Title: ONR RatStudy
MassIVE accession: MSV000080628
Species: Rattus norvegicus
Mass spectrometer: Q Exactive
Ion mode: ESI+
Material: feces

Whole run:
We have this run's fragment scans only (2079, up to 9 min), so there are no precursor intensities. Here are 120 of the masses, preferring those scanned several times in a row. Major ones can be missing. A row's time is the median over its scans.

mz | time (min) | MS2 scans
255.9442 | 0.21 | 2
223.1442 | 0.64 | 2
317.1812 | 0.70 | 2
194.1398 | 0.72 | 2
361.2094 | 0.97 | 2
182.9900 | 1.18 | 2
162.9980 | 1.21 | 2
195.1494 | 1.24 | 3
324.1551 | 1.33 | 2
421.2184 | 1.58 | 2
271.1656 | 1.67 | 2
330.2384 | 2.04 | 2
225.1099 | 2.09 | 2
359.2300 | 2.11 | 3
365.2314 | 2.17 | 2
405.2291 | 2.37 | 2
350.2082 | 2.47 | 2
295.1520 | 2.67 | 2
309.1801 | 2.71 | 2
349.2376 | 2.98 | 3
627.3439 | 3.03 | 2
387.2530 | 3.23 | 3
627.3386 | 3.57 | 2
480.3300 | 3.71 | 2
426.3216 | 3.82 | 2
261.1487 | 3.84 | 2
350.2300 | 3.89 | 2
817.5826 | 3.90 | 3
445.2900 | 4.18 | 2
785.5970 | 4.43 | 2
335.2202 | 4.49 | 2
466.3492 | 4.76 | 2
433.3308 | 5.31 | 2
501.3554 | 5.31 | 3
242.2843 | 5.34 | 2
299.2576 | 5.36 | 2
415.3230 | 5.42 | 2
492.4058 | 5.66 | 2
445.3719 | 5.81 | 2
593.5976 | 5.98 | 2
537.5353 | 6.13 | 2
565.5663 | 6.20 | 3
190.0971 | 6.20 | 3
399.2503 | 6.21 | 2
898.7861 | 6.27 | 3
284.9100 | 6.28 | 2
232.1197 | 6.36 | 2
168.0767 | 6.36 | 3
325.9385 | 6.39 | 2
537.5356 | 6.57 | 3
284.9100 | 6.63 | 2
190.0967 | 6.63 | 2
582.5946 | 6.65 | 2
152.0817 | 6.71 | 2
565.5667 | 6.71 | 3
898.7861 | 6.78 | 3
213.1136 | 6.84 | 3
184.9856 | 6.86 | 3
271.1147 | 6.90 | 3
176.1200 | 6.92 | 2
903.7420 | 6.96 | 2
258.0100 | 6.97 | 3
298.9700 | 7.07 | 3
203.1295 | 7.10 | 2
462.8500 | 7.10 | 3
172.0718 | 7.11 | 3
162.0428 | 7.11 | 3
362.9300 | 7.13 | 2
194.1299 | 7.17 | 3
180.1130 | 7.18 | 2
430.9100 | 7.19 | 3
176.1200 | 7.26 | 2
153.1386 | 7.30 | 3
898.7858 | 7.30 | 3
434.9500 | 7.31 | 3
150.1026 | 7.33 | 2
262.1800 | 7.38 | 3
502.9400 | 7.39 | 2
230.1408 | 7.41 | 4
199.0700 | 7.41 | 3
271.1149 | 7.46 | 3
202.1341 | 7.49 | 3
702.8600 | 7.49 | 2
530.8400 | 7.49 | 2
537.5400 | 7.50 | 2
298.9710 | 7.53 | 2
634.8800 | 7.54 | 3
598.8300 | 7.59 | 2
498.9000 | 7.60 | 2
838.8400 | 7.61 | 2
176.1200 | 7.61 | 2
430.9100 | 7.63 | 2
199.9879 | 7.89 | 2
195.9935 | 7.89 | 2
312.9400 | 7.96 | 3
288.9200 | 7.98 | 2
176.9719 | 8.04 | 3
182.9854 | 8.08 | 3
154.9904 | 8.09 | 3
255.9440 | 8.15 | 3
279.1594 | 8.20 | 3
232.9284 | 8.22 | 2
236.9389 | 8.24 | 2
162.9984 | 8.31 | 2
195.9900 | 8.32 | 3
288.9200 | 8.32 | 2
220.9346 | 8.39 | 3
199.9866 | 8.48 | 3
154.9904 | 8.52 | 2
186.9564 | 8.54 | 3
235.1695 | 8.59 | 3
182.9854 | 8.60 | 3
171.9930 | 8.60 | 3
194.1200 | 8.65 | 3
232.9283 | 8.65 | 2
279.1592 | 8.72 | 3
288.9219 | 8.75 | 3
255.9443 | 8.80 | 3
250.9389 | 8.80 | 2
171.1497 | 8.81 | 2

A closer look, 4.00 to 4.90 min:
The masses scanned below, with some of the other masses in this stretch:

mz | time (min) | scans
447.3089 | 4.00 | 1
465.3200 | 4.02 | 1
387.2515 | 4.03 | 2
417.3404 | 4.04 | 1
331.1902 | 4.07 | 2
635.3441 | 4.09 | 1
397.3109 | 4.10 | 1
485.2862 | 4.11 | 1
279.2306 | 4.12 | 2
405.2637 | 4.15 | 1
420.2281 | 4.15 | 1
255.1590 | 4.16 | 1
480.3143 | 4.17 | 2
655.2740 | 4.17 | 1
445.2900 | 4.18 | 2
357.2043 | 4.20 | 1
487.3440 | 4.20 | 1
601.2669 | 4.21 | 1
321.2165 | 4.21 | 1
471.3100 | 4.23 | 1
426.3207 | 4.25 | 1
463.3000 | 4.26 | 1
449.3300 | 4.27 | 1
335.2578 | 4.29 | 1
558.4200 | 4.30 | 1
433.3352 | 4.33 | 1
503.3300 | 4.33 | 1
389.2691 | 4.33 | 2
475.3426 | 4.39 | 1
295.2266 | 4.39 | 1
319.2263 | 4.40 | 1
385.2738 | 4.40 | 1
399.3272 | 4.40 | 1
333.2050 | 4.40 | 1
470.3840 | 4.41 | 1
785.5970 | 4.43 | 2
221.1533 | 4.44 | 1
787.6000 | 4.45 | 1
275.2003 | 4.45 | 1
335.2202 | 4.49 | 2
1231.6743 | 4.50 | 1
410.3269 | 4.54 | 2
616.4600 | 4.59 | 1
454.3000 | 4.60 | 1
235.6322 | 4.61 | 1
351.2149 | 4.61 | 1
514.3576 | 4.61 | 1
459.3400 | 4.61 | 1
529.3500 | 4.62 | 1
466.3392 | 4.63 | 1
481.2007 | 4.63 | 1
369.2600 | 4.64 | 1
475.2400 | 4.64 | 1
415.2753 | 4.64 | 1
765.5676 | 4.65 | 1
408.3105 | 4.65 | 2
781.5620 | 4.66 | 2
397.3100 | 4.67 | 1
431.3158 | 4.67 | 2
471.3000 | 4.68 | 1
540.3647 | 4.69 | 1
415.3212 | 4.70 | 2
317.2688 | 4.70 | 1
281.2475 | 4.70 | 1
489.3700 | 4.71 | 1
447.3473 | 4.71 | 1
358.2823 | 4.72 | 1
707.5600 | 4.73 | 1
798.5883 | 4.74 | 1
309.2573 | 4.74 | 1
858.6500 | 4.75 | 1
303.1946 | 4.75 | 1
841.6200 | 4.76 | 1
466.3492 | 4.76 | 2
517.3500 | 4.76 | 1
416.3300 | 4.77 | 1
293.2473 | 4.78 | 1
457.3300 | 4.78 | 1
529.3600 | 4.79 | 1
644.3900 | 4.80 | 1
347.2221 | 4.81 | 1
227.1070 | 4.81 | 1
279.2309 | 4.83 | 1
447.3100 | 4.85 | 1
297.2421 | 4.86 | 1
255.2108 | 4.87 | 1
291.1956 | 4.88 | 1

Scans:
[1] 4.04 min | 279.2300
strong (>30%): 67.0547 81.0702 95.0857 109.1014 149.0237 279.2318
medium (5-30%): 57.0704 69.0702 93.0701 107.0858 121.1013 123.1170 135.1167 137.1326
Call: Ion formula C18H31O2+; adduct and structure open. Confidence 1.00. Class: Fatty Acyls.
Annotated peaks: 57.0704 C4H9+; 67.0547 C5H7+; 69.0702 C5H9+; 81.0702 C6H9+ (loss of C12H22O2); 93.0701 C7H9+ (loss of C11H22O2); 95.0857 C7H11+ (loss of C11H20O2); 107.0858 C8H11+ (loss of C10H20O2); 109.1014 C8H13+ (loss of C10H18O2); 121.1013 C9H13+ (loss of C9H18O2); 123.1170 C9H15+ (loss of C9H16O2); 135.1167 C10H15+ (loss of C8H16O2); 137.1326 C10H17+ (loss of C8H14O2); 279.2318 precursor

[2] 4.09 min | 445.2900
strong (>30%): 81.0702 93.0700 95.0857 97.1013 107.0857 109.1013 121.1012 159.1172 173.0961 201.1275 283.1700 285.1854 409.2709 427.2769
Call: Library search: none. No confident formula. Neutral losses: 2 H2O to 409.2709. By mass alone: 159.1172 C12H15+, 121.1012 C9H13+, 109.1013 C8H13+, 107.0857 C8H11+, 97.1013 C7H13+, 95.0857 C7H11+, 93.0700 C7H9+, 81.0702 C6H9+.

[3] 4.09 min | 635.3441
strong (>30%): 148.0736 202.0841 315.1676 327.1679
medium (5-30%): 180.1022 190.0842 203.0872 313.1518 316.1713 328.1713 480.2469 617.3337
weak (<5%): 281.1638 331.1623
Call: Ion formula probably C33H48N4NaO7+. Confidence 0.69.
Annotated peaks: 148.0736 C7H11NNaO+; 180.1022 C10H14NO2+; 190.0842 C9H13NNaO2+; 202.0841 C10H13NNaO2+; 617.3337 C33H46N4NaO6+ (loss of H2O)

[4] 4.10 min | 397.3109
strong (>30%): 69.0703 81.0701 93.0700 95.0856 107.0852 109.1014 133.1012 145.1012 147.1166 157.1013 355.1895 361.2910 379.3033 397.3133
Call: Ion formula C27H41O2+; adduct and structure open. Confidence 1.00.
Annotated peaks: 69.0703 C5H9+; 81.0701 C6H9+; 93.0700 C7H9+; 95.0856 C7H11+; 107.0852 C8H11+; 109.1014 C8H13+; 133.1012 C10H13+; 145.1012 C11H13+; 147.1166 C11H15+; 157.1013 C12H13+; 361.2910 C27H37+ (loss of 2 H2O); 397.3133 precursor

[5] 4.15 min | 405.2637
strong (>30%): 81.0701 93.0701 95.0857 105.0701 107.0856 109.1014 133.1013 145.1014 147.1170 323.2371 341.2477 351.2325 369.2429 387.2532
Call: Likely formula C24H36O5 ([M+H]+, ion C24H37O5+). Confidence 0.90. Class: Steroids and steroid derivatives.
Annotated peaks: 81.0701 C6H9+; 93.0701 C7H9+; 95.0857 C7H11+; 105.0701 C8H9+; 107.0856 C8H11+; 109.1014 C8H13+; 133.1013 C10H13+; 145.1014 C11H13+; 147.1170 C11H15+; 323.2371 C23H31O+; 341.2477 C23H33O2+ (loss of CH2O2 + H2O); 351.2325 C24H31O2+ (loss of 3 H2O); 369.2429 C24H33O3+ (loss of 2 H2O); 387.2532 C24H35O4+ (loss of H2O)
Candidates for C24H36O5 [M+H]+, with the chance of each: 6,7-diketolithocholic acid, CC(CCC(=O)O)C1CCC2C3C(=O)C(=O)C4CC(O)CCC4(C)C3CCC12C 0.05; CC(CCC(=O)O)C1CCC2C3CCC4CC(O)C(=O)C(=O)C4(C)C3CCC12C 0.04; 2beta,3beta-Dihydroxy-6-oxo-5alpha-chol-7-en-24-oic acid, CC(CCC(=O)O)C1CCC2C3=CC(=O)C4CC(O)C(O)CC4(C)C3CCC21C 0.04; something else 0.87

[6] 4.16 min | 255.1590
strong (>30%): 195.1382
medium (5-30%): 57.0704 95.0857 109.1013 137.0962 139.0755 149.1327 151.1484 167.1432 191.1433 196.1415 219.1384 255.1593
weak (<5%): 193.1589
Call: Ion formula C14H23O4+; adduct and structure open. Confidence 0.99.
Annotated peaks: 57.0704 C4H9+ (loss of C10H14O4); 95.0857 C7H11+ (loss of C7H12O4); 109.1013 C8H13+ (loss of C6H10O4); 137.0962 C9H13O+ (loss of C5H10O3); 139.0755 C8H11O2+ (loss of C6H12O2); 149.1327 C11H17+ (loss of C3H6O4); 151.1484 C11H19+ (loss of C3H4O4); 167.1432 C11H19O+ (loss of C3H4O3); 191.1433 C13H19O+ (loss of CH2O2 + H2O); 193.1589 C13H21O+ (loss of CH2O3); 195.1382 C12H19O2+ (loss of C2H4O2); 219.1384 C14H19O2+ (loss of 2 H2O); 255.1593 precursor

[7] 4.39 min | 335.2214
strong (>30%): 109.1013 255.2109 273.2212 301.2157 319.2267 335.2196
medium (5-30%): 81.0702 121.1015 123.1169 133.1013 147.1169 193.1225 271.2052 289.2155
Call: Ion formula probably C18H32NaO4+.

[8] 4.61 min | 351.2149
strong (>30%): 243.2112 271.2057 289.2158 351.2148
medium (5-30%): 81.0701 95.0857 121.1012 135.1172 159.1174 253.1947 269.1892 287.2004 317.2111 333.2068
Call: Ion formula probably C20H31O5+. A better scan would help confirm this. Confidence 0.75.
Annotated peaks: 81.0701 C6H9+; 95.0857 C7H11+; 121.1012 C9H13+; 135.1172 C10H15+; 159.1174 C12H15+ (loss of C8H16O5); 243.2112 C18H27+ (loss of C2H4O5); 253.1947 C19H25+; 269.1892 C19H25O+; 271.2057 C19H27O+ (loss of CH4O4); 287.2004 C19H27O2+ (loss of CH2O2 + H2O); 289.2158 C19H29O2+ (loss of CH2O3); 333.2068 C20H29O4+ (loss of H2O); 351.2148 precursor

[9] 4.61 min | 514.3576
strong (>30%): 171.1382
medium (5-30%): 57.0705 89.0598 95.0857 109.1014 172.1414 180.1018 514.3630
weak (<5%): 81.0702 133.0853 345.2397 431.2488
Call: [M+NH4]+ of C24H48O10; best candidate, uncertain: CCCCCCCC(=O)OCCOCCOCCOCCOCCOCCOCCOCCO. A better scan would help confirm this. Confidence 0.62.
Annotated peaks: 57.0705 C4H9+; 89.0598 C4H9O2+; 95.0857 C7H11+; 109.1014 C8H13+; 133.0853 C6H13O3+; 171.1382 C10H19O2+; 180.1018 C10H14NO2+; 514.3630 precursor
Candidates for C24H48O10 [M+NH4]+, with the chance of each: CCCCCCCC(=O)OCCOCCOCCOCCOCCOCCOCCOCCO 0.62; something else 0.38

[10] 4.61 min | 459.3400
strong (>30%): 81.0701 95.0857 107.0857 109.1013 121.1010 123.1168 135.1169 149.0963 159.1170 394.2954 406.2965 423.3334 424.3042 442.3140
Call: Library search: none. Candidate ion formulas, none certain: C24H47N2O6+ 0.41. Neutral losses: NH3 to 442.3140, H2O + NH3 to 424.3042. By mass alone: 159.1170 C12H15+, 135.1169 C10H15+, 123.1168 C9H15+, 121.1010 C9H13+, 109.1013 C8H13+, 107.0857 C8H11+, 95.0857 C7H11+, 81.0701 C6H9+.

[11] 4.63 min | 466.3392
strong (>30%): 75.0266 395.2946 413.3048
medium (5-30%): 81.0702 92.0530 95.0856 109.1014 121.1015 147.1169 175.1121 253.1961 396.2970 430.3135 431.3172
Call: Likely formula C27H47NO3S ([M+H]+, ion C27H48NO3S+). Confidence 0.81. Class: Steroids and steroid derivatives.
Annotated peaks: 75.0266 C3H7S+; 81.0702 C6H9+; 92.0530 C3H10NS+; 95.0856 C7H11+; 109.1014 C8H13+; 121.1015 C9H13+; 147.1169 C11H15+; 175.1121 C12H15O+; 253.1961 C19H25+; 430.3135 C27H44NOS+ (loss of 2 H2O)
Candidates for C27H47NO3S [M+H]+, with the chance of each: CSCCNC(=O)CCC(C)C1CCC2C3CCC4CC(O)CCC4(C)C3CC(O)C12C 0.16; CSCCNC(=O)CCC(C)C1CCC2C3C(O)CC4CC(O)CCC4(C)C3CCC12C 0.11; CSCCNC(=O)CCC(C)C1CCC2C3CC(O)C4CC(O)CCC4(C)C3CCC12C (in silico) 0.03; something else 0.70

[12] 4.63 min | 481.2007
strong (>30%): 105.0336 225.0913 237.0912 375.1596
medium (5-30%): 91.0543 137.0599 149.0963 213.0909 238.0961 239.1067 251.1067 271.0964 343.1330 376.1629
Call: Likely formula C31H28O5 ([M+H]+, ion C31H29O5+). Confidence 0.76.
Annotated peaks: 91.0543 C7H7+; 105.0336 C7H5O+; 137.0599 C8H9O2+; 149.0963 C10H13O+; 213.0909 C14H13O2+; 225.0913 C15H13O2+; 237.0912 C16H13O2+; 239.1067 C16H15O2+; 251.1067 C17H15O2+; 271.0964 C16H15O4+; 343.1330 C23H19O3+ (loss of C8H10O2); 375.1596 C24H23O4+ (loss of C7H6O)

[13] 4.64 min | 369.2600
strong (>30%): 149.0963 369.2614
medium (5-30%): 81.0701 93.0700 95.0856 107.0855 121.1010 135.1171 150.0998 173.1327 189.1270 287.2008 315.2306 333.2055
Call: Ion formula probably C19H38NaO5+. Another ion of the same compound would help confirm this. Confidence 0.57.
Annotated peaks: 81.0701 C6H9+; 93.0700 C7H9+; 95.0856 C7H11+; 107.0855 C8H11+; 121.1010 C9H13+; 135.1171 C10H15+; 149.0963 C10H13O+; 173.1327 C13H17+; 189.1270 C13H17O+; 369.2614 precursor

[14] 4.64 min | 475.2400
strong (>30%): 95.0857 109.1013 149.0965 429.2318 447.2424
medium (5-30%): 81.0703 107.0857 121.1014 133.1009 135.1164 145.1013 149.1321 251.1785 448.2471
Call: Ion formula probably C20H35N4O9+. This spectrum alone may not be enough to confirm it. Confidence 0.66.
Annotated peaks: 81.0703 C6H9+; 95.0857 C7H11+; 107.0857 C8H11+; 109.1013 C8H13+; 121.1014 C9H13+; 133.1009 C10H13+; 135.1164 C10H15+; 145.1013 C11H13+; 149.0965 C10H13O+; 149.1321 C11H17+; 447.2424 C19H35N4O8+ (loss of CO)

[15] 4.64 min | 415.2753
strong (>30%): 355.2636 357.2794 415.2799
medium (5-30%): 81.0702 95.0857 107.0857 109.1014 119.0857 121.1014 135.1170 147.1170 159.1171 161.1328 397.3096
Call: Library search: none. No confident formula. By mass alone: 161.1328 C12H17+, 159.1171 C12H15+, 147.1170 C11H15+, 135.1170 C10H15+, 121.1014 C9H13+, 119.0857 C9H11+, 109.1014 C8H13+, 107.0857 C8H11+, 95.0857 C7H11+, 81.0702 C6H9+.

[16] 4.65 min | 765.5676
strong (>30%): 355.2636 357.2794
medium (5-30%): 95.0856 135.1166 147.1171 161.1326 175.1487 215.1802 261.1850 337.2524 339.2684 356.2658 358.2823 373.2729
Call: Tentatively CC(CCC(=O)OC1CCC2(C)C(C1)CC(O)C1C2CCC2(C)C(C(C)CCC(=O)O)CCC12)C1CCC2C3C(=O)CC4CC(O)CCC4(C)C3CCC12C or a related isomer (C48H76O7, [M+H]+). Confidence 0.51. Class: Steroids and steroid derivatives. A better scan would help confirm this.
Annotated peaks: 95.0856 C7H11+; 135.1166 C10H15+; 147.1171 C11H15+; 161.1326 C12H17+; 175.1487 C13H19+; 215.1802 C16H23+; 261.1850 C17H25O2+; 337.2524 C24H33O+; 339.2684 C24H35O+; 355.2636 C24H35O2+; 357.2794 C24H37O2+; 373.2729 C24H37O3+
Candidates, with the chance of each: CC(CCC(=O)OC1CCC2(C)C(C1)CC(O)C1C2CCC2(C)C(C(C)CCC(=O)O)CCC12)C1CCC2C3C(=O)CC4CC(O)CCC4(C)C3CCC12C as [M+H]+ 0.22; CC(CCC(=O)O)C1CCC2C3C(O)CC4CC(OC(=O)CCC(C)C5CCC6C7C(O)CC8CC(O)CCC8(C)C7CC(O)C56C)CCC4(C)C3CCC12C as [M+H-H2O]+ 0.07; CC(CCC(=O)OC1CCC2(C)C(CCC3C2CC(O)C2(C)C(C(C)CCC(=O)O)CCC32)C1)C1CCC2C3CCC4CC(O)CCC4(C)C3CC(=O)C12C as [M+H]+ 0.04; something else 0.67

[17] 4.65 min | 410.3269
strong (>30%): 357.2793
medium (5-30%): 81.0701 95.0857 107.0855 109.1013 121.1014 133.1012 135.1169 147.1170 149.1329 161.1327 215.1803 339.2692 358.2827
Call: Tentatively Hyodeoxycholic acid, CC(CCC(=O)O)C1CCC2C3CC(O)C4CC(O)CCC4(C)C3CCC12C or a related isomer (C24H40O4, [M+NH4]+). Confidence 0.66. Class: Steroids and steroid derivatives.
Annotated peaks: 81.0701 C6H9+; 95.0857 C7H11+; 107.0855 C8H11+; 109.1013 C8H13+; 121.1014 C9H13+; 133.1012 C10H13+; 135.1169 C10H15+; 147.1170 C11H15+; 149.1329 C11H17+; 161.1327 C12H17+; 215.1803 C16H23+; 339.2692 C24H35O+; 357.2793 C24H37O2+ (loss of 2 H2O + NH3)

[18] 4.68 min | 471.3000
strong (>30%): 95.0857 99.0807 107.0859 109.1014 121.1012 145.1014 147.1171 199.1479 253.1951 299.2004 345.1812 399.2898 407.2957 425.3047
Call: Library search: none. Candidate ion formulas, none certain: C31H39N2O2+ 0.17. By mass alone: 147.1171 C11H15+, 145.1014 C11H13+, 121.1012 C9H13+, 109.1014 C8H13+, 107.0859 C8H11+, 95.0857 C7H11+.

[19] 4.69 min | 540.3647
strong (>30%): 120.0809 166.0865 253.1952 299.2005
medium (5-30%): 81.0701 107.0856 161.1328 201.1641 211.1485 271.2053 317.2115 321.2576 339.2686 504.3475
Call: Ion formula probably C33H50NO5+. A better scan would help confirm this. Confidence 0.76.
Annotated peaks: 81.0701 C6H9+; 107.0856 C8H11+; 120.0809 C8H10N+; 161.1328 C12H17+; 166.0865 C9H12NO2+; 201.1641 C15H21+; 211.1485 C16H19+; 253.1952 C19H25+; 271.2053 C19H27O+; 299.2005 C20H27O2+; 317.2115 C20H29O3+; 321.2576 C24H33+; 339.2686 C24H35O+; 504.3475 C33H46NO3+ (loss of 2 H2O)

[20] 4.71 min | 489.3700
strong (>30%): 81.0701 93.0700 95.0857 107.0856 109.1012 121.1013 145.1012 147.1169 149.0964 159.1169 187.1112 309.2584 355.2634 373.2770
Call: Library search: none. Candidate ion formulas, none certain: C29H49N2O4+ 0.30. By mass alone: 159.1169 C12H15+, 147.1169 C11H15+, 145.1012 C11H13+, 121.1013 C9H13+, 109.1012 C8H13+, 107.0856 C8H11+, 95.0857 C7H11+, 93.0700 C7H9+, 81.0701 C6H9+.

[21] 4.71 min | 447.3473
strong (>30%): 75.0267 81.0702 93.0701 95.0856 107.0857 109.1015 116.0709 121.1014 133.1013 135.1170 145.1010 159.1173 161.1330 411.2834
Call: Ion formula probably C28H47O4+. Confidence 0.70.
Annotated peaks: 81.0702 C6H9+; 93.0701 C7H9+; 95.0856 C7H11+; 107.0857 C8H11+; 109.1015 C8H13+; 121.1014 C9H13+; 133.1013 C10H13+; 135.1170 C10H15+; 145.1010 C11H13+; 159.1173 C12H15+; 161.1330 C12H17+

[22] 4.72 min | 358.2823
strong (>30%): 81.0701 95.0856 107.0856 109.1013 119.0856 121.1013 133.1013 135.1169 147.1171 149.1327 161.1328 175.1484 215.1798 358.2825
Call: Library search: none. No confident formula. By mass alone: 161.1328 C12H17+, 149.1327 C11H17+, 147.1171 C11H15+, 135.1169 C10H15+, 133.1013 C10H13+, 121.1013 C9H13+, 119.0856 C9H11+, 109.1013 C8H13+, 107.0856 C8H11+, 95.0856 C7H11+, 81.0701 C6H9+.

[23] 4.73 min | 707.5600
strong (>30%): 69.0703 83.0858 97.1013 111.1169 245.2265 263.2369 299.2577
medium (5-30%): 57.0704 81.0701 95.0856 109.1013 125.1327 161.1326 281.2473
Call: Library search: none. Candidate ion formulas, none certain: C46H75O5+ 0.37. By mass alone: 161.1326 C12H17+, 125.1327 C9H17+, 111.1169 C8H15+, 109.1013 C8H13+, 97.1013 C7H13+, 95.0856 C7H11+, 83.0858 C6H11+, 81.0701 C6H9+, 69.0703 C5H9+, 57.0704 C4H9+.

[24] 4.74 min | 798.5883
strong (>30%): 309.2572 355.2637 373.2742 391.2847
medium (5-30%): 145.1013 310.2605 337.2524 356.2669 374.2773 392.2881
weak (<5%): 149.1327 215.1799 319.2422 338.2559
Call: [2M+NH4]+ of C24H38O4; probably 12-Ketolithocholic acid, CC(CCC(=O)O)C1CCC2C3CCC4CC(O)CCC4(C)C3CC(=O)C12C or a near isomer. Another ion of the same compound would help confirm this. Confidence 0.78.
Annotated peaks: 145.1013 C11H13+; 149.1327 C11H17+; 215.1799 C16H23+; 309.2572 C23H33+; 337.2524 C24H33O+; 355.2637 C24H35O2+; 373.2742 C24H37O3+; 391.2847 C24H39O4+

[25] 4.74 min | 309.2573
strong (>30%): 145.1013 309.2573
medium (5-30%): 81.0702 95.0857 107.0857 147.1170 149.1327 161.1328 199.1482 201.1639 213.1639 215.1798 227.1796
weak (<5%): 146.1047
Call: Ion formula probably C23H33+. May be an in-source fragment. Confidence 0.88.
Annotated peaks: 81.0702 C6H9+; 95.0857 C7H11+; 107.0857 C8H11+; 145.1013 C11H13+ (loss of C12H20); 147.1170 C11H15+ (loss of C12H18); 149.1327 C11H17+ (loss of C12H16); 161.1328 C12H17+ (loss of C11H16); 199.1482 C15H19+ (loss of C8H14); 201.1639 C15H21+ (loss of C8H12); 213.1639 C16H21+ (loss of C7H12); 215.1798 C16H23+ (loss of C7H10); 227.1796 C17H23+ (loss of C6H10); 309.2573 precursor

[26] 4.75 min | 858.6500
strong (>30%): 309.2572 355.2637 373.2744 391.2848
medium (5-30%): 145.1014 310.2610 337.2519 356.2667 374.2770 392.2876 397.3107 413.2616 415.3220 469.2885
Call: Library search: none. No confident formula. By mass alone: 145.1014 C11H13+.

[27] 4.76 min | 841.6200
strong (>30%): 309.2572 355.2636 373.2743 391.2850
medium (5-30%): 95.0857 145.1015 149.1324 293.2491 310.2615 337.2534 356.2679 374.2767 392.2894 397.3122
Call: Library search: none. No confident formula. By mass alone: 149.1324 C11H17+, 145.1015 C11H13+, 95.0857 C7H11+.

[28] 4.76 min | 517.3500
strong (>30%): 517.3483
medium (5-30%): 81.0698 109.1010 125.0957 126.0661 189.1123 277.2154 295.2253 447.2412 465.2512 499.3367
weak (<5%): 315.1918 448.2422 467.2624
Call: Likely formula C29H50O6 ([M+Na]+, ion C29H50NaO6+). A better scan would help confirm this. Confidence 0.78.
Annotated peaks: 81.0698 C6H9+; 109.1010 C8H13+; 125.0957 C8H13O+; 189.1123 C9H17O4+; 315.1918 C18H28NaO3+; 499.3367 C29H48NaO5+ (loss of H2O); 517.3483 precursor
Candidates for C29H50O6 [M+Na]+, with the chance of each: 28-homobrassinolide, CCC(C(C)C)C(O)C(O)C(C)C1CCC2C3COC(=O)C4CC(O)C(O)CC4(C)C3CCC12C 0.08; CC(C(O)C(O)C(C)C(C)(C)C)C1CCC2C3COC(=O)C4CC(O)C(O)CC4(C)C3CCC12C 0.03; something else 0.89

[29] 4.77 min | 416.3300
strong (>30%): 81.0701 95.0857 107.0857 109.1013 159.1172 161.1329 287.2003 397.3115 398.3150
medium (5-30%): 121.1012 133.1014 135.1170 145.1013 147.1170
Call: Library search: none. No confident formula. By mass alone: 161.1329 C12H17+, 159.1172 C12H15+, 147.1170 C11H15+, 145.1013 C11H13+, 135.1170 C10H15+, 133.1014 C10H13+, 121.1012 C9H13+, 109.1013 C8H13+, 107.0857 C8H11+, 95.0857 C7H11+, 81.0701 C6H9+.

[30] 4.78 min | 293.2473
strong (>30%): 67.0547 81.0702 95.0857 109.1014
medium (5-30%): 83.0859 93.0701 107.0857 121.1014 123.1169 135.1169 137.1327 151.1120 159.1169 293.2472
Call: Tentatively the lipid FA 18:3 methyl ester (C19H32O2, [M+H]+). Confidence 0.84.
Annotated peaks: 67.0547 C5H7+; 81.0702 C6H9+; 83.0859 C6H11+; 93.0701 C7H9+; 95.0857 C7H11+ (loss of C12H22O2); 107.0857 C8H11+ (loss of C11H22O2); 109.1014 C8H13+ (loss of C11H20O2); 121.1014 C9H13+ (loss of C10H20O2); 123.1169 C9H15+ (loss of C10H18O2); 135.1169 C10H15+ (loss of C9H18O2); 137.1327 C10H17+ (loss of C9H16O2); 151.1120 C10H15O+ (loss of C9H18O); 159.1169 C12H15+; 293.2472 precursor

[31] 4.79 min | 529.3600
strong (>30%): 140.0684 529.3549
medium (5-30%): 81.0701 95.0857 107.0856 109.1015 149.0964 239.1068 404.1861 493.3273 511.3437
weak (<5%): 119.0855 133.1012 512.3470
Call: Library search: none. No confident formula. By mass alone: 133.1012 C10H13+, 119.0855 C9H11+, 109.1015 C8H13+, 107.0856 C8H11+, 95.0857 C7H11+, 81.0701 C6H9+.

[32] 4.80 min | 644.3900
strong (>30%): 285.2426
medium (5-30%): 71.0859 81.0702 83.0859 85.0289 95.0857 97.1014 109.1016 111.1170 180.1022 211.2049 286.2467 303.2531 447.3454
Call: Ion formula probably C29H58NO14+.
Annotated peaks: 71.0859 C5H11+; 81.0702 C6H9+; 83.0859 C6H11+; 85.0289 C4H5O2+; 95.0857 C7H11+; 97.1014 C7H13+; 109.1016 C8H13+; 111.1170 C8H15+; 180.1022 C10H14NO2+; 211.2049 C14H27O+; 285.2426 C17H33O3+; 303.2531 C17H35O4+; 447.3454 C28H47O4+

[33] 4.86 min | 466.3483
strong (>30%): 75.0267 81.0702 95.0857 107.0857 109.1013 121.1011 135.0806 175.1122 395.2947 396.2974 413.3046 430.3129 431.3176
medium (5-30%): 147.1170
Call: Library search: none. No confident formula. By mass alone: 147.1170 C11H15+, 121.1011 C9H13+, 109.1013 C8H13+, 107.0857 C8H11+, 95.0857 C7H11+, 81.0702 C6H9+.

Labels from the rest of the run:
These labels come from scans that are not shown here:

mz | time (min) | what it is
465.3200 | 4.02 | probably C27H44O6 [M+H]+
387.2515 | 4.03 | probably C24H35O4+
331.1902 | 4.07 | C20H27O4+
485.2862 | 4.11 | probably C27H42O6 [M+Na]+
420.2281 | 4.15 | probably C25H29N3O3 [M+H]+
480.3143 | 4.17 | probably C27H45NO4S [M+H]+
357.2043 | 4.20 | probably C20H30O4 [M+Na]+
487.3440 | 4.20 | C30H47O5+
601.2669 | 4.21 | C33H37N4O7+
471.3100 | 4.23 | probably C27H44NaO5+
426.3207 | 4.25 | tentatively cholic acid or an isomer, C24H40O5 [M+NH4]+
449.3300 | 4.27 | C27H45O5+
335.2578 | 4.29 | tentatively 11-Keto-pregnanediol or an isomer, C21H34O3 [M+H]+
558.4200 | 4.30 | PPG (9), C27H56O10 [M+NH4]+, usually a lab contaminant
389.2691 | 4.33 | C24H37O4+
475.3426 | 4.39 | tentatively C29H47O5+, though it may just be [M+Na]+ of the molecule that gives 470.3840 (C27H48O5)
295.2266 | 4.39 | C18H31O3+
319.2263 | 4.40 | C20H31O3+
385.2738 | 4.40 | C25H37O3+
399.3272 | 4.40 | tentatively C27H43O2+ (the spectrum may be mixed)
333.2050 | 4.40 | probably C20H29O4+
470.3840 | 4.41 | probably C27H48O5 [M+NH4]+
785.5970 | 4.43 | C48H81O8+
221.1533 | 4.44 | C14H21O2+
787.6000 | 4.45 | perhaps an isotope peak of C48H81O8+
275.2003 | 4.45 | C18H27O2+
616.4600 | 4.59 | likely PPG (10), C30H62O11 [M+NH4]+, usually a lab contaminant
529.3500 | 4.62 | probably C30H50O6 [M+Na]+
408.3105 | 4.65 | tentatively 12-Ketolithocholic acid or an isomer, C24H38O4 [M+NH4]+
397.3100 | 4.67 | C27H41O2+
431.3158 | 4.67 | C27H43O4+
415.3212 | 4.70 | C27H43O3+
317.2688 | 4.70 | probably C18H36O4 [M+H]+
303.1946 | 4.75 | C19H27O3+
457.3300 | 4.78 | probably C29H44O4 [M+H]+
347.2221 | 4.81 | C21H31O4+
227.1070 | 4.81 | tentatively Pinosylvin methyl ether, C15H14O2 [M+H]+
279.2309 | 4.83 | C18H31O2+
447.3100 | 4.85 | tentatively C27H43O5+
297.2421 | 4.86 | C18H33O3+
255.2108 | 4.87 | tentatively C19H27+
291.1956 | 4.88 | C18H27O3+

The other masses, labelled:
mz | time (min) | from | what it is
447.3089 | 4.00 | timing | probably [M+H-H2O]+ of the molecule that gives 465.3200 (C27H44O6)
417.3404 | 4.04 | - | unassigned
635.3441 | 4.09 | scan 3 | tentatively C33H48N4NaO7+
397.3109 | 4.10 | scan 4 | C27H41O2+
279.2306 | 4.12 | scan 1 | C18H31O2+
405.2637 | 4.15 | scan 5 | probably C24H36O5 [M+H]+
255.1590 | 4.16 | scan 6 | C14H23O4+
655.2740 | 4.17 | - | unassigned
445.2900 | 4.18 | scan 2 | unassigned
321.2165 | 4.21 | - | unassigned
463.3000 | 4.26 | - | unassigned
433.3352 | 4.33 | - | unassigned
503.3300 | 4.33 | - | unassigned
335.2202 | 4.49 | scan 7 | tentatively C18H32NaO4+
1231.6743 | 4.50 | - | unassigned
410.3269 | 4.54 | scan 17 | tentatively Hyodeoxycholic acid or an isomer, C24H40O4 [M+NH4]+
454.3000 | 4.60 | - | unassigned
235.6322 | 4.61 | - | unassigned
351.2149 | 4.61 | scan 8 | tentatively C20H31O5+
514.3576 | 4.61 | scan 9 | tentatively CCCCCCCC(=O)OCCOCCOCCOCCOCCOCCOCCOCCO, C24H48O10 [M+NH4]+, usually a lab contaminant
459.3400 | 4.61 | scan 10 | unassigned
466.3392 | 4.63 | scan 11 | probably C27H47NO3S [M+H]+
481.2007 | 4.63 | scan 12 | probably C31H28O5 [M+H]+
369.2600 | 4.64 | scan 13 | tentatively C19H38NaO5+
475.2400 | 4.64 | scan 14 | tentatively C20H35N4O9+
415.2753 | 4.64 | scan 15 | unassigned
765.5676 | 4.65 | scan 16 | tentatively CC(CCC(=O)OC1CCC2(C)C(C1)CC(O)C1C2CCC2(C)C(C(C)CCC(=O)O)CCC12)C1CCC2C3C(=O)CC4CC(O)CCC4(C)C3CCC12C or an isomer, C48H76O7 [M+H]+
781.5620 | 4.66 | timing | probably [2M+H]+ of the molecule that gives 798.5883 (likely 12-Ketolithocholic acid or an isomer)
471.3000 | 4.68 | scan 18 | unassigned
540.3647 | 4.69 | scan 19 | tentatively C33H50NO5+
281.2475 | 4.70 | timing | probably [M+H-2H2O]+ of the molecule that gives 317.2688 (C18H36O4)
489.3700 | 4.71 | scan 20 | unassigned
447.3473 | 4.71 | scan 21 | tentatively C28H47O4+
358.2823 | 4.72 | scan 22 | unassigned
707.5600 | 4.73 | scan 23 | unassigned
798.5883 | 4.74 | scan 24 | likely 12-Ketolithocholic acid or an isomer, C24H38O4 [2M+NH4]+
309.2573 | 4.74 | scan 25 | tentatively C23H33+
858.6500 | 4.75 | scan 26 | unassigned
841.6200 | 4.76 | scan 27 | unassigned
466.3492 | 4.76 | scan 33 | unassigned
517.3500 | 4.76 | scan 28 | probably C29H50O6 [M+Na]+
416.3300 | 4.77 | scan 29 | unassigned
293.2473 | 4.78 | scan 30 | tentatively FA 18:3 methyl ester, C19H32O2 [M+H]+
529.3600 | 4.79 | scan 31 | unassigned
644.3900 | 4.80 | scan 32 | tentatively C29H58NO14+

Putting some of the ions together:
- At 4.02 min, 2 masses probably come from one molecule, C27H44O6: 465.3200 [M+H]+ and 447.3089 [M+H-H2O]+.
- At 4.70 min, 2 masses probably come from one molecule, C18H36O4: 317.2688 [M+H]+ and 281.2475 [M+H-2H2O]+.
- At 4.74 min, 2 masses probably come from one molecule, likely 12-Ketolithocholic acid or an isomer (C24H38O4): 798.5883 [2M+NH4]+ and 781.5620 [2M+H]+.